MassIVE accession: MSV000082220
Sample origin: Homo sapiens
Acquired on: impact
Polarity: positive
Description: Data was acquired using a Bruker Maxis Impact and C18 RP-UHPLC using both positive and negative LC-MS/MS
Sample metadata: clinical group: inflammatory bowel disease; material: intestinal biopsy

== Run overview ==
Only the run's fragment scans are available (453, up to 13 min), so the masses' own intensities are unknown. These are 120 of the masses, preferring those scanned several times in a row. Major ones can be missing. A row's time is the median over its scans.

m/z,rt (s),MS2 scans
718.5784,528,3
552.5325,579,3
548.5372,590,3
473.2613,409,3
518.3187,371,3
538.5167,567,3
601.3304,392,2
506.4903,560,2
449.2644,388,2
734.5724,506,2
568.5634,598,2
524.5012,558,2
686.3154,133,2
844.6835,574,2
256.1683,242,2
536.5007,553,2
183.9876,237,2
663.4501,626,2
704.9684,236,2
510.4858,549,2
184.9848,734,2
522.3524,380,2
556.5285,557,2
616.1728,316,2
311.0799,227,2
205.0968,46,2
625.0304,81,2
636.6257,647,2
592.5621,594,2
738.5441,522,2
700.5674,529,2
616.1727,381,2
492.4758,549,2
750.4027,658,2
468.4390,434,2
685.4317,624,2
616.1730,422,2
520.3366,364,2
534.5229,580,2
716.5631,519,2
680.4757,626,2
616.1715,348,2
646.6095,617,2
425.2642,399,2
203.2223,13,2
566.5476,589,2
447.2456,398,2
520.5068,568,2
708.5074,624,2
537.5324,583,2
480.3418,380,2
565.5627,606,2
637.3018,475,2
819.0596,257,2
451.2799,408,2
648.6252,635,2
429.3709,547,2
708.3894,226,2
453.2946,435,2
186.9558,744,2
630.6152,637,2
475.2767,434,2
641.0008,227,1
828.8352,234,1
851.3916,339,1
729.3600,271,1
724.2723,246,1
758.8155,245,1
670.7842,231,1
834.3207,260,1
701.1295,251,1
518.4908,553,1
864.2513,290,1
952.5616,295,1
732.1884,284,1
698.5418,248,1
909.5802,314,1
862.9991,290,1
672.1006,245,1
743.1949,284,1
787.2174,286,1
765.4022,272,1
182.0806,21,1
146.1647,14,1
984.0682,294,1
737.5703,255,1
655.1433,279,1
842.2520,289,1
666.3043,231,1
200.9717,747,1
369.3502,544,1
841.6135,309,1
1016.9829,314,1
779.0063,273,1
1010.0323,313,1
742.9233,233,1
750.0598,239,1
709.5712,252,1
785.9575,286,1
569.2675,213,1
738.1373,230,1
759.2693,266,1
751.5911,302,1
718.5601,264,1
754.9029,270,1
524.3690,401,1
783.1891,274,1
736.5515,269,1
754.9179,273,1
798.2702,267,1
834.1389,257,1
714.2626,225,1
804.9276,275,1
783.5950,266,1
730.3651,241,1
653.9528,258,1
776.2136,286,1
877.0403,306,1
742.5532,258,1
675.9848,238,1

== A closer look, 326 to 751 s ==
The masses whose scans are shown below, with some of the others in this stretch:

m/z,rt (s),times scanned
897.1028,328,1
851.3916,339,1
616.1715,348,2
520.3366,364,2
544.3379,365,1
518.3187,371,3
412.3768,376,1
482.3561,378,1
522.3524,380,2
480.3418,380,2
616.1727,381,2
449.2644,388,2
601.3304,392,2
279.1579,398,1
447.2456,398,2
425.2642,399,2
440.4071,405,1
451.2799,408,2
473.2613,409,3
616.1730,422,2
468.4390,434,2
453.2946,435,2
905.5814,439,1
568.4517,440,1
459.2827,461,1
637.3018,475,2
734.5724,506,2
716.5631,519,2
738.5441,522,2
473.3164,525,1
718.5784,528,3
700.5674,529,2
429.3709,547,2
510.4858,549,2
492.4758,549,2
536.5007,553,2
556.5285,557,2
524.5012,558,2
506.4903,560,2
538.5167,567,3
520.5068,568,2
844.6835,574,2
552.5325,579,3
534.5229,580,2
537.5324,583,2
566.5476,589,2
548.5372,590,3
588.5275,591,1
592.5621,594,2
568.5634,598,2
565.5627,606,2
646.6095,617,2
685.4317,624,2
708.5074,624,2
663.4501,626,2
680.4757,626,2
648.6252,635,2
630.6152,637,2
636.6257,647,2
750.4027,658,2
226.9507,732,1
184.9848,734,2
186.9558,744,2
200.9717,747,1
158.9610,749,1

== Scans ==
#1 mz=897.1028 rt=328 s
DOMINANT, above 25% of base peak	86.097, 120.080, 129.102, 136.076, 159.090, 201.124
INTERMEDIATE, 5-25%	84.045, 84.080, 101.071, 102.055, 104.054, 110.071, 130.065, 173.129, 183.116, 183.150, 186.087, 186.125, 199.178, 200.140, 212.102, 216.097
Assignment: By mass alone: 130.065 C9H8N+, 102.055 C4H8NO2+, 101.071 C4H9N2O+, 86.097 C5H12N+, 84.080 C5H10N+, 84.045 C4H6NO+. Often a marker: 130.065 (indole methylene), 84.080 (lysine or pipecolate immonium), 84.045 (glutamate or glutamine fragment); isomers are possible.

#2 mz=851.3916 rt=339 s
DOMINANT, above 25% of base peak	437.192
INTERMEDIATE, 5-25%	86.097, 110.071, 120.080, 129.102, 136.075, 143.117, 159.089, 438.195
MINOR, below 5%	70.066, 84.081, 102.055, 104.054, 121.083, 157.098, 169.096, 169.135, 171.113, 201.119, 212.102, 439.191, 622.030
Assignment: By mass alone: 110.071 C5H8N3+, 86.097 C5H12N+. Often a marker: 86.097 (leucine or isoleucine immonium); isomers are possible.

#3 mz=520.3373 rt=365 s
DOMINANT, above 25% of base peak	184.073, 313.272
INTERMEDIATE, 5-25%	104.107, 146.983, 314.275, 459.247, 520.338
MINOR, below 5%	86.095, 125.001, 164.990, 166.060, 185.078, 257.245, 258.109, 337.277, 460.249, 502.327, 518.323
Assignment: A weak lead: LPC 18:2, C26H50NO7P, [M+H]+. Confidence 0.54.
Peak formulas, by exact mass: m/z 520.338 C26H51NO7P+ (precursor); m/z 313.272 C19H37O3+; m/z 184.073 C5H15NO4P+; m/z 104.107 C5H14NO+

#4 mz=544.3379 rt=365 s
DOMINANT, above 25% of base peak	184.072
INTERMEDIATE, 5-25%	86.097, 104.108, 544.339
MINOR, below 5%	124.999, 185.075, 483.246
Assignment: Level 3: LPC 20:4 | C28H50NO7P | [M+H]+.
Peak formulas, by exact mass: m/z 544.339 C28H51NO7P+ (precursor); m/z 184.072 C5H15NO4P+; m/z 124.999 C2H6O4P+; m/z 104.108 C5H14NO+; m/z 86.097 C5H12N+

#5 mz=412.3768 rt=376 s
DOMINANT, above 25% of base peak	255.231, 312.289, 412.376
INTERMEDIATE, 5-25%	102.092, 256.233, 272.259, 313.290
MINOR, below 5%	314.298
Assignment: Likely formula C25H49NO3 ([M+H]+, ion C25H50NO3+). Confidence 0.88.
Peak formulas, by exact mass: m/z 412.376 C25H50NO3+ (precursor); m/z 312.289 C19H38NO2+; m/z 272.259 C16H34NO2+; m/z 255.231 C16H31O2+; m/z 102.092 C5H12NO+
Candidates for C25H49NO3 [M+H]+, with the chance of each: CCCCCCCCCCCCCC(=O)OCCN1C(C)(C)CC(O)CC1(C)C (in silico), p=18%; none of these, p=82%

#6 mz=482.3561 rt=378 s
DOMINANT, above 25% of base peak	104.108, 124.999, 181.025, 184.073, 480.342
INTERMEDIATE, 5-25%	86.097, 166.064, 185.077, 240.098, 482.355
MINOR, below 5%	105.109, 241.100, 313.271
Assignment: Likely the lipid LPC O-16:0 (C24H52NO6P, [M+H]+). Confidence 0.74.
Peak formulas, by exact mass: m/z 482.355 C24H53NO6P+ (precursor); m/z 313.271 C19H37O3+; m/z 240.098 C8H19NO5P+; m/z 184.073 C5H15NO4P+; m/z 181.025 C5H10O5P+; m/z 124.999 C2H6O4P+; m/z 104.108 C5H14NO+; m/z 86.097 C5H12N+

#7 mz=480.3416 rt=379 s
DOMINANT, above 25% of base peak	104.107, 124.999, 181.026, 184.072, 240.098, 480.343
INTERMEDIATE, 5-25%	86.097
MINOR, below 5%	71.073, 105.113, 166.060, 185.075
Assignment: The ion is C24H51NO6P+. Confidence 1.00.
Peak formulas, by exact mass: m/z 480.343 C24H51NO6P+ (precursor); m/z 240.098 C8H19NO5P+; m/z 184.072 C5H15NO4P+; m/z 181.026 C5H10O5P+; m/z 124.999 C2H6O4P+; m/z 104.107 C5H14NO+; m/z 86.097 C5H12N+

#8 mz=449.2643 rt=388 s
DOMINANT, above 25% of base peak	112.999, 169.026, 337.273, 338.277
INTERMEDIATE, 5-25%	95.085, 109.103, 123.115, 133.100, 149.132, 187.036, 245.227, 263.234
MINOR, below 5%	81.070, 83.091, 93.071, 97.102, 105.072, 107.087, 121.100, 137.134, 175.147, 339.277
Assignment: Tentatively CCCCCC=CCC=CCCCCCCCC(=O)OCC(O)COP(=O)(O)OC or a related isomer (C22H41O7P, [M+H]+). Confidence 0.58.
Peak formulas, by exact mass: m/z 337.273 C21H37O3+; m/z 245.227 C18H29+; m/z 187.036 C4H12O6P+; m/z 169.026 C4H10O5P+; m/z 149.132 C11H17+; m/z 133.100 C10H13+; m/z 121.100 C9H13+; m/z 112.999 CH6O4P+; m/z 95.085 C7H11+; m/z 81.070 C6H9+

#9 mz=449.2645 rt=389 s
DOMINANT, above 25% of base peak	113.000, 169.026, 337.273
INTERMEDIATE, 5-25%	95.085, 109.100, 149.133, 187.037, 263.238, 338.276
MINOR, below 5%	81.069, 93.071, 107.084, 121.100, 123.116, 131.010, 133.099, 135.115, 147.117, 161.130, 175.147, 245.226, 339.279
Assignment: Tentatively CCCCCC=CCC=CCCCCCCCC(=O)OCC(O)COP(=O)(O)OC or a related isomer (C22H41O7P, [M+H]+). Confidence 0.58.
Peak formulas, by exact mass: m/z 337.273 C21H37O3+; m/z 263.238 C18H31O+; m/z 187.037 C4H12O6P+; m/z 169.026 C4H10O5P+; m/z 149.133 C11H17+; m/z 147.117 C11H15+; m/z 131.010 CH8O5P+; m/z 123.116 C9H15+; m/z 113.000 CH6O4P+; m/z 109.100 C8H13+; m/z 95.085 C7H11+

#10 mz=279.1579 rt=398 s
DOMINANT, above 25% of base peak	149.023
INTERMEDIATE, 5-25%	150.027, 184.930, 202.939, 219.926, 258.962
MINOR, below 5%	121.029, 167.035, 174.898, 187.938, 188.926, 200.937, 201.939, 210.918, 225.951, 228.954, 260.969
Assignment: Likely formula C16H22O4 ([M+H]+, ion C16H23O4+). Confidence 0.83.
Peak formulas, by exact mass: m/z 149.023 C8H5O3+
Candidates for C16H22O4 [M+H]+, with the chance of each: Diisobutyl phthalate, CC(C)COC(=O)c1ccccc1C(=O)OCC(C)C, p=13%; Dibutyl phthalate, CCCCOC(=O)c1ccccc1C(=O)OCCCC, p=6%; MEHP, CCCCC(CC)COC(=O)c1ccccc1C(=O)O, p=3%; none of these, p=78%

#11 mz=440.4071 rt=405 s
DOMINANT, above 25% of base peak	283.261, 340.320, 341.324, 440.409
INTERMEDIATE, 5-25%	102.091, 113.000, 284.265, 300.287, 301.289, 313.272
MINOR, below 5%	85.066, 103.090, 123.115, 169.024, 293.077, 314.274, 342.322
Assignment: Likely formula C27H53NO3 ([M+H]+, ion C27H54NO3+). Confidence 0.93.
Peak formulas, by exact mass: m/z 440.409 C27H54NO3+ (precursor); m/z 340.320 C21H42NO2+; m/z 313.272 C19H37O3+; m/z 300.287 C18H38NO2+; m/z 283.261 C18H35O2+; m/z 102.091 C5H12NO+
Candidates for C27H53NO3 [M+H]+, with the chance of each: CCCCCCCCCCCCCCCC(=O)OCCN1C(C)(C)CC(O)CC1(C)C (in silico), p=20%; none of these, p=80%

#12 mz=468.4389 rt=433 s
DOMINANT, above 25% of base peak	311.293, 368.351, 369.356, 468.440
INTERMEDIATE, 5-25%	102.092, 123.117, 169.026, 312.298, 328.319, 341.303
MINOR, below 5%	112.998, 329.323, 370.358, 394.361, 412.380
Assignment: Tentatively CCCCCCCCCCCCCCCCCC(=O)OCCN1C(C)(C)CC(O)CC1(C)C or a related isomer (C29H57NO3, [M+H]+). Confidence 0.62.
Peak formulas, by exact mass: m/z 468.440 C29H58NO3+ (precursor); m/z 368.351 C23H46NO2+; m/z 341.303 C21H41O3+; m/z 328.319 C20H42NO2+; m/z 311.293 C20H39O2+; m/z 123.117 C9H15+; m/z 102.092 C5H12NO+

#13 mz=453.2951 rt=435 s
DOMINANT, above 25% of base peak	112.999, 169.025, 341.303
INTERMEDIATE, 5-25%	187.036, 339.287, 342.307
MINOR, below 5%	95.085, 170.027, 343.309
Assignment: Tentatively CCCCCCCCCCCCCCCCCC(=O)OCC(O)COP(=O)(O)OC or a related isomer (C22H45O7P, [M+H]+). Confidence 0.67. Class: Glycerophospholipids.
Peak formulas, by exact mass: m/z 341.303 C21H41O3+; m/z 339.287 C21H39O3+; m/z 187.036 C4H12O6P+; m/z 169.025 C4H10O5P+; m/z 112.999 CH6O4P+

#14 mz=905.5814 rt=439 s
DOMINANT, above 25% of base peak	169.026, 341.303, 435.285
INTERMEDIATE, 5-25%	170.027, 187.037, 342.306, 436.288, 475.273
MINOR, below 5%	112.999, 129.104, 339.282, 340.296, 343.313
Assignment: Appears at about the same time as scan 13, and together they fit one molecule, C22H45O7P, as [M+H]+ there and [2M+H]+ here. The ion is then C44H91O14P2+.
Peak formulas, by exact mass: m/z 341.303 C21H41O3+; m/z 187.037 C4H12O6P+; m/z 169.026 C4H10O5P+

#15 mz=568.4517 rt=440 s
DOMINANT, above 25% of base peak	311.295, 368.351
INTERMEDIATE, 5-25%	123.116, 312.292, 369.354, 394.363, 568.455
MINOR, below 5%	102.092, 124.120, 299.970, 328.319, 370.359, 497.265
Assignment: Likely formula C33H61NO6 ([M+H]+, ion C33H62NO6+). Confidence 0.85.
Peak formulas, by exact mass: m/z 568.455 C33H62NO6+ (precursor); m/z 368.351 C23H46NO2+; m/z 311.295 C20H39O2+; m/z 123.116 C9H15+
Candidates for C33H61NO6 [M+H]+, with the chance of each: CCCCCCCCCCCCCCCCCC(=O)OCCN1C(C)(C)CC(OC(=O)CCC(=O)O)CC1(C)C (in silico), p=21%; none of these, p=79%

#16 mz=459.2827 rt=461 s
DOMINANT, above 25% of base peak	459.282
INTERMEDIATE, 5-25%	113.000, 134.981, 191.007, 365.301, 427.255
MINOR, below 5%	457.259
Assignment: Likely formula C22H45O6P ([M+Na]+, ion C22H45NaO6P+). Confidence 0.92.
Peak formulas, by exact mass: m/z 459.282 C22H45NaO6P+ (precursor); m/z 427.255 C21H41NaO5P+; m/z 365.301 C21H42NaO3+; m/z 191.007 C4H9NaO5P+; m/z 134.981 CH5NaO4P+
Candidates for C22H45O6P [M+Na]+, with the chance of each: CCCCCCCCCCCCCCCCCC1OCC(COP(=O)(O)OC)O1 (in silico), p=19%; none of these, p=81%

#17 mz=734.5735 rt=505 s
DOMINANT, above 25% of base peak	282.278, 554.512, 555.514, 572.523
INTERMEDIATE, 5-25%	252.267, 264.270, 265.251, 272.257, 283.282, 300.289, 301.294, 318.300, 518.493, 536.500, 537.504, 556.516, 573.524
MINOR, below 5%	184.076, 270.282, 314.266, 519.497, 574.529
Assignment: Likely formula C40H79NO10 ([M+H]+, ion C40H80NO10+). Confidence 0.97.
Peak formulas, by exact mass: m/z 572.523 C34H70NO5+; m/z 554.512 C34H68NO4+; m/z 536.500 C34H66NO3+; m/z 318.300 C18H40NO3+; m/z 300.289 C18H38NO2+; m/z 282.278 C18H36NO+; m/z 272.257 C16H34NO2+; m/z 265.251 C18H33O+; m/z 252.267 C17H34N+

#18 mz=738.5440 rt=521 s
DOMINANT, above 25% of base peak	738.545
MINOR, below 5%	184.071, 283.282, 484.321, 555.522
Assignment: Best ion formula, uncertain: C42H77NO7P+. A better scan would help confirm this.

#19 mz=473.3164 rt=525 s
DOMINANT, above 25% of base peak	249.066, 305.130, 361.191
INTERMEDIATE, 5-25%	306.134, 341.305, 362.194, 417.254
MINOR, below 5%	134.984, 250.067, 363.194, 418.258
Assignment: Likely formula C29H45O3P ([M+H]+, ion C29H46O3P+). Confidence 0.94.
Peak formulas, by exact mass: m/z 417.254 C25H38O3P+; m/z 361.191 C21H30O3P+; m/z 305.130 C17H22O3P+; m/z 249.066 C13H14O3P+
Candidates for C29H45O3P [M+H]+, with the chance of each: CC(C)(C)c1ccc(OP(C)(=O)Oc2ccc(C(C)(C)C)cc2C(C)(C)C)c(C(C)(C)C)c1, p=25%; bis(2,4-ditert-butylphenyl) methyl phosphite, COP(Oc1ccc(C(C)(C)C)cc1C(C)(C)C)Oc1ccc(C(C)(C)C)cc1C(C)(C)C, p=14%; Cc1cc(C(C)(C)C)c(OP(O)Oc2ccc(C(C)(C)C)cc2C(C)(C)C)c(C(C)(C)C)c1, p=11%; none of these, p=50%

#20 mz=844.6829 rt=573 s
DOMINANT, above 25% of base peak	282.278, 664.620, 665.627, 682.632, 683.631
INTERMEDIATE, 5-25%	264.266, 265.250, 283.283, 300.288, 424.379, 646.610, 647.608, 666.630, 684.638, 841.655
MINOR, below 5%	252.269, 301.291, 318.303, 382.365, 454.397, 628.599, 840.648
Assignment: Likely formula C48H93NO10 ([M+H]+, ion C48H94NO10+). A better scan would help confirm this. Confidence 0.91.
Peak formulas, by exact mass: m/z 683.631 C46H83O3+; m/z 682.632 C42H84NO5+; m/z 664.620 C42H82NO4+; m/z 647.608 C46H79O+; m/z 646.610 C42H80NO3+; m/z 424.379 C26H50NO3+; m/z 300.288 C18H38NO2+; m/z 282.278 C18H36NO+; m/z 265.250 C18H33O+; m/z 264.266 C18H34N+

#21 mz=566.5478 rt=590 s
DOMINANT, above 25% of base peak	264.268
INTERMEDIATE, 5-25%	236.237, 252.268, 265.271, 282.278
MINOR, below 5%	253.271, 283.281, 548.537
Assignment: Lipid: Cer 18:1;O2/18:0 (C36H71NO3, [M+H]+).
Peak formulas, by exact mass: m/z 282.278 C18H36NO+; m/z 264.268 C18H34N+; m/z 252.268 C17H34N+; m/z 236.237 C16H30N+

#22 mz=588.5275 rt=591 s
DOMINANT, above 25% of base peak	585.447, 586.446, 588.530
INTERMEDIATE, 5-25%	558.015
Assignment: Elutes with scan 21, and together they fit one molecule, C36H71NO3, as [M+H]+ there and [M+Na]+ here. So this ion is probably C36H71NNaO3+.

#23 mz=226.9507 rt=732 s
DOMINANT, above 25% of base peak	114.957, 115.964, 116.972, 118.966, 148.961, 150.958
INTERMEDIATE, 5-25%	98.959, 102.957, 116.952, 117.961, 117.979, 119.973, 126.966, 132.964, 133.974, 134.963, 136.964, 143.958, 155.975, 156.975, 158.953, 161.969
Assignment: Likely salt cluster ion. Confidence 0.80.

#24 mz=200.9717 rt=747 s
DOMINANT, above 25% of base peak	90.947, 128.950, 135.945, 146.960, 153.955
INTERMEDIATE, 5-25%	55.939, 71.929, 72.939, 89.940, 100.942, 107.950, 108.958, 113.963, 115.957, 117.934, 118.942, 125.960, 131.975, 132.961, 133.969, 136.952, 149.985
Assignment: Likely inorganic or metal-containing ion. Confidence 0.80.

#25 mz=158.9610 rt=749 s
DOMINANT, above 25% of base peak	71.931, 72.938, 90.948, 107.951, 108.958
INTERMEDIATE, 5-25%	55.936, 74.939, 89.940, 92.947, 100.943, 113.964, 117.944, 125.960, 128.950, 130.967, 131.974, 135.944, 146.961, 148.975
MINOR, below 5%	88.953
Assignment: Likely inorganic or metal-containing ion. Confidence 0.80.

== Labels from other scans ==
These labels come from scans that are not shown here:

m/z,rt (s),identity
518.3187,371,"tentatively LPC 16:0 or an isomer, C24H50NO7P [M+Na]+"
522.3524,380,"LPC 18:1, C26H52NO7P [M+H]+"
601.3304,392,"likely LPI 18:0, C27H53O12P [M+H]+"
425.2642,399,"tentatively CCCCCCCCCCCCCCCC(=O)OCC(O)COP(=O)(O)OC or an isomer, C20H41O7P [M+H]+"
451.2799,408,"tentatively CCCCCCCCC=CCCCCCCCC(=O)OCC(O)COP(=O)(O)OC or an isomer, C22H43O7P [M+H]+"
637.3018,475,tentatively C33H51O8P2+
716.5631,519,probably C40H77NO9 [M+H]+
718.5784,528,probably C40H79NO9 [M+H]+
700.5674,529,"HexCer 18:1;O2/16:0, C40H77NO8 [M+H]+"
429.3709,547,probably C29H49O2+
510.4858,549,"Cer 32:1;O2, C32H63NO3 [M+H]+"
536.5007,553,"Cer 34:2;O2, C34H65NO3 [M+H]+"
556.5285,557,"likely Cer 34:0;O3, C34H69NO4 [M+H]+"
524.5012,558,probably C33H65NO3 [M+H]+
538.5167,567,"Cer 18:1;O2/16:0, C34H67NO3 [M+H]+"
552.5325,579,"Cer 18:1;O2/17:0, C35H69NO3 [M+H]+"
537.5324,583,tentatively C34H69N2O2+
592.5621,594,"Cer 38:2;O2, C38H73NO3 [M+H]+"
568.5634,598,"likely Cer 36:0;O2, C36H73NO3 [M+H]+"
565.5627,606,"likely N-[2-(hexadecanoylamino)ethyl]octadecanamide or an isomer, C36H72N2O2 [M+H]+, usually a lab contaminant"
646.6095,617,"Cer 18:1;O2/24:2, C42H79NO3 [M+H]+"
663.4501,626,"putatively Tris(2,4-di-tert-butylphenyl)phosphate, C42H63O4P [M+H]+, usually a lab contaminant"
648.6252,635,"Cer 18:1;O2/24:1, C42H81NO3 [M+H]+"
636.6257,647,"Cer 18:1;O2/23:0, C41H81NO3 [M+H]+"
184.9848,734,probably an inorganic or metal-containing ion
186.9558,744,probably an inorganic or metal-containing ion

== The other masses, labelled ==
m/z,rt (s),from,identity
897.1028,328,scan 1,not assigned
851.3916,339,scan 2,not assigned
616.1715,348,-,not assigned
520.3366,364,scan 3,"tentatively LPC 18:2, C26H50NO7P [M+H]+"
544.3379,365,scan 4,"LPC 20:4, C28H50NO7P [M+H]+"
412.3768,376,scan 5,probably C25H49NO3 [M+H]+
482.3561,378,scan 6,"likely LPC O-16:0, C24H52NO6P [M+H]+"
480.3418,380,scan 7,C24H51NO6P+
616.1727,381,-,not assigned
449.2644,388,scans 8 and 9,"tentatively CCCCCC=CCC=CCCCCCCCC(=O)OCC(O)COP(=O)(O)OC or an isomer, C22H41O7P [M+H]+"
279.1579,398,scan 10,probably C16H22O4 [M+H]+
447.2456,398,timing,probably [M+Na]+ of the molecule that gives 425.2642 (tentatively CCCCCCCCCCCCCCCC(=O)OCC(O)COP(=O)(O)OC or an isomer)
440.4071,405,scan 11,probably C27H53NO3 [M+H]+
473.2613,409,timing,probably [M+Na]+ of the molecule that gives 451.2799 (tentatively CCCCCCCCC=CCCCCCCCC(=O)OCC(O)COP(=O)(O)OC or an isomer)
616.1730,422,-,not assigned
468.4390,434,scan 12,"tentatively CCCCCCCCCCCCCCCCCC(=O)OCCN1C(C)(C)CC(O)CC1(C)C or an isomer, C29H57NO3 [M+H]+, usually a lab contaminant"
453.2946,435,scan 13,"tentatively CCCCCCCCCCCCCCCCCC(=O)OCC(O)COP(=O)(O)OC or an isomer, C22H45O7P [M+H]+"
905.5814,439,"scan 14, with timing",probably [2M+H]+ of the molecule that gives 453.2946 (tentatively CCCCCCCCCCCCCCCCCC(=O)OCC(O)COP(=O)(O)OC or an isomer)
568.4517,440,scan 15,probably C33H61NO6 [M+H]+
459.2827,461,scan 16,probably C22H45O6P [M+Na]+
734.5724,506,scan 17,probably C40H79NO10 [M+H]+
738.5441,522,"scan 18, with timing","tentatively C42H77NO7P+, though it may just be [M+Na]+ of the molecule that gives 716.5631 (C40H77NO9)"
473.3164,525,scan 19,probably C29H45O3P [M+H]+
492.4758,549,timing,probably [M+H-H2O]+ of the molecule that gives 510.4858 (Cer 32:1;O2)
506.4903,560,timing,probably [M+H-H2O]+ of the molecule that gives 524.5012 (C33H65NO3)
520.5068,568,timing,probably [M+H-H2O]+ of the molecule that gives 538.5167 (Cer 18:1;O2/16:0)
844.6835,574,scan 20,probably C48H93NO10 [M+H]+
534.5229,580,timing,probably [M+H-H2O]+ of the molecule that gives 552.5325 (Cer 18:1;O2/17:0)
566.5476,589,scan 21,"Cer 18:1;O2/18:0, C36H71NO3 [M+H]+"
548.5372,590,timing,probably [M+H-H2O]+ of the molecule that gives 566.5476 (Cer 18:1;O2/18:0)
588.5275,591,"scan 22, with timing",probably [M+Na]+ of the molecule that gives 566.5476 (Cer 18:1;O2/18:0)
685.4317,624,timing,"probably [M+Na]+ of the molecule that gives 663.4501 (putatively Tris(2,4-di-tert-butylphenyl)phosphate), usually a lab contaminant"
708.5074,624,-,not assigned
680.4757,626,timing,"probably [M+NH4]+ of the molecule that gives 663.4501 (putatively Tris(2,4-di-tert-butylphenyl)phosphate), usually a lab contaminant"
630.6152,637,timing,probably [M+H-H2O]+ of the molecule that gives 648.6252 (Cer 18:1;O2/24:1)
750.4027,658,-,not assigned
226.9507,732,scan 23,probably a salt cluster ion
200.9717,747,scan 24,probably an inorganic or metal-containing ion
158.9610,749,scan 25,probably an inorganic or metal-containing ion

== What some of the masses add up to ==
- At 399 s, 2 masses probably come from one molecule, tentatively CCCCCCCCCCCCCCCC(=O)OCC(O)COP(=O)(O)OC or an isomer (C20H41O7P): 425.2642 [M+H]+ and 447.2456 [M+Na]+.
- At 408 s, 2 masses probably come from one molecule, tentatively CCCCCCCCC=CCCCCCCCC(=O)OCC(O)COP(=O)(O)OC or an isomer (C22H43O7P): 451.2799 [M+H]+ and 473.2613 [M+Na]+.
- At 435 s, 2 masses probably come from one molecule, tentatively CCCCCCCCCCCCCCCCCC(=O)OCC(O)COP(=O)(O)OC or an isomer (C22H45O7P): 453.2946 [M+H]+ and 905.5814 [2M+H]+.
- At 549 s, 2 masses probably come from one molecule, Cer 32:1;O2 (C32H63NO3): 510.4858 [M+H]+ and 492.4758 [M+H-H2O]+.
- At 558 s, 2 masses probably come from one molecule, C33H65NO3: 524.5012 [M+H]+ and 506.4903 [M+H-H2O]+.
- At 567 s, 2 masses probably come from one molecule, Cer 18:1;O2/16:0 (C34H67NO3): 538.5167 [M+H]+ and 520.5068 [M+H-H2O]+.
- At 579 s, 2 masses probably come from one molecule, Cer 18:1;O2/17:0 (C35H69NO3): 552.5325 [M+H]+ and 534.5229 [M+H-H2O]+.
- At 589 s, 3 masses probably come from one molecule, Cer 18:1;O2/18:0 (C36H71NO3): 566.5476 [M+H]+, 588.5275 [M+Na]+ and 548.5372 [M+H-H2O]+.
- At 626 s, 3 masses probably come from one molecule, putatively Tris(2,4-di-tert-butylphenyl)phosphate (C42H63O4P), usually a lab contaminant: 663.4501 [M+H]+, 685.4317 [M+Na]+ and 680.4757 [M+NH4]+.
- At 635 s, 2 masses probably come from one molecule, Cer 18:1;O2/24:1 (C42H81NO3): 648.6252 [M+H]+ and 630.6152 [M+H-H2O]+.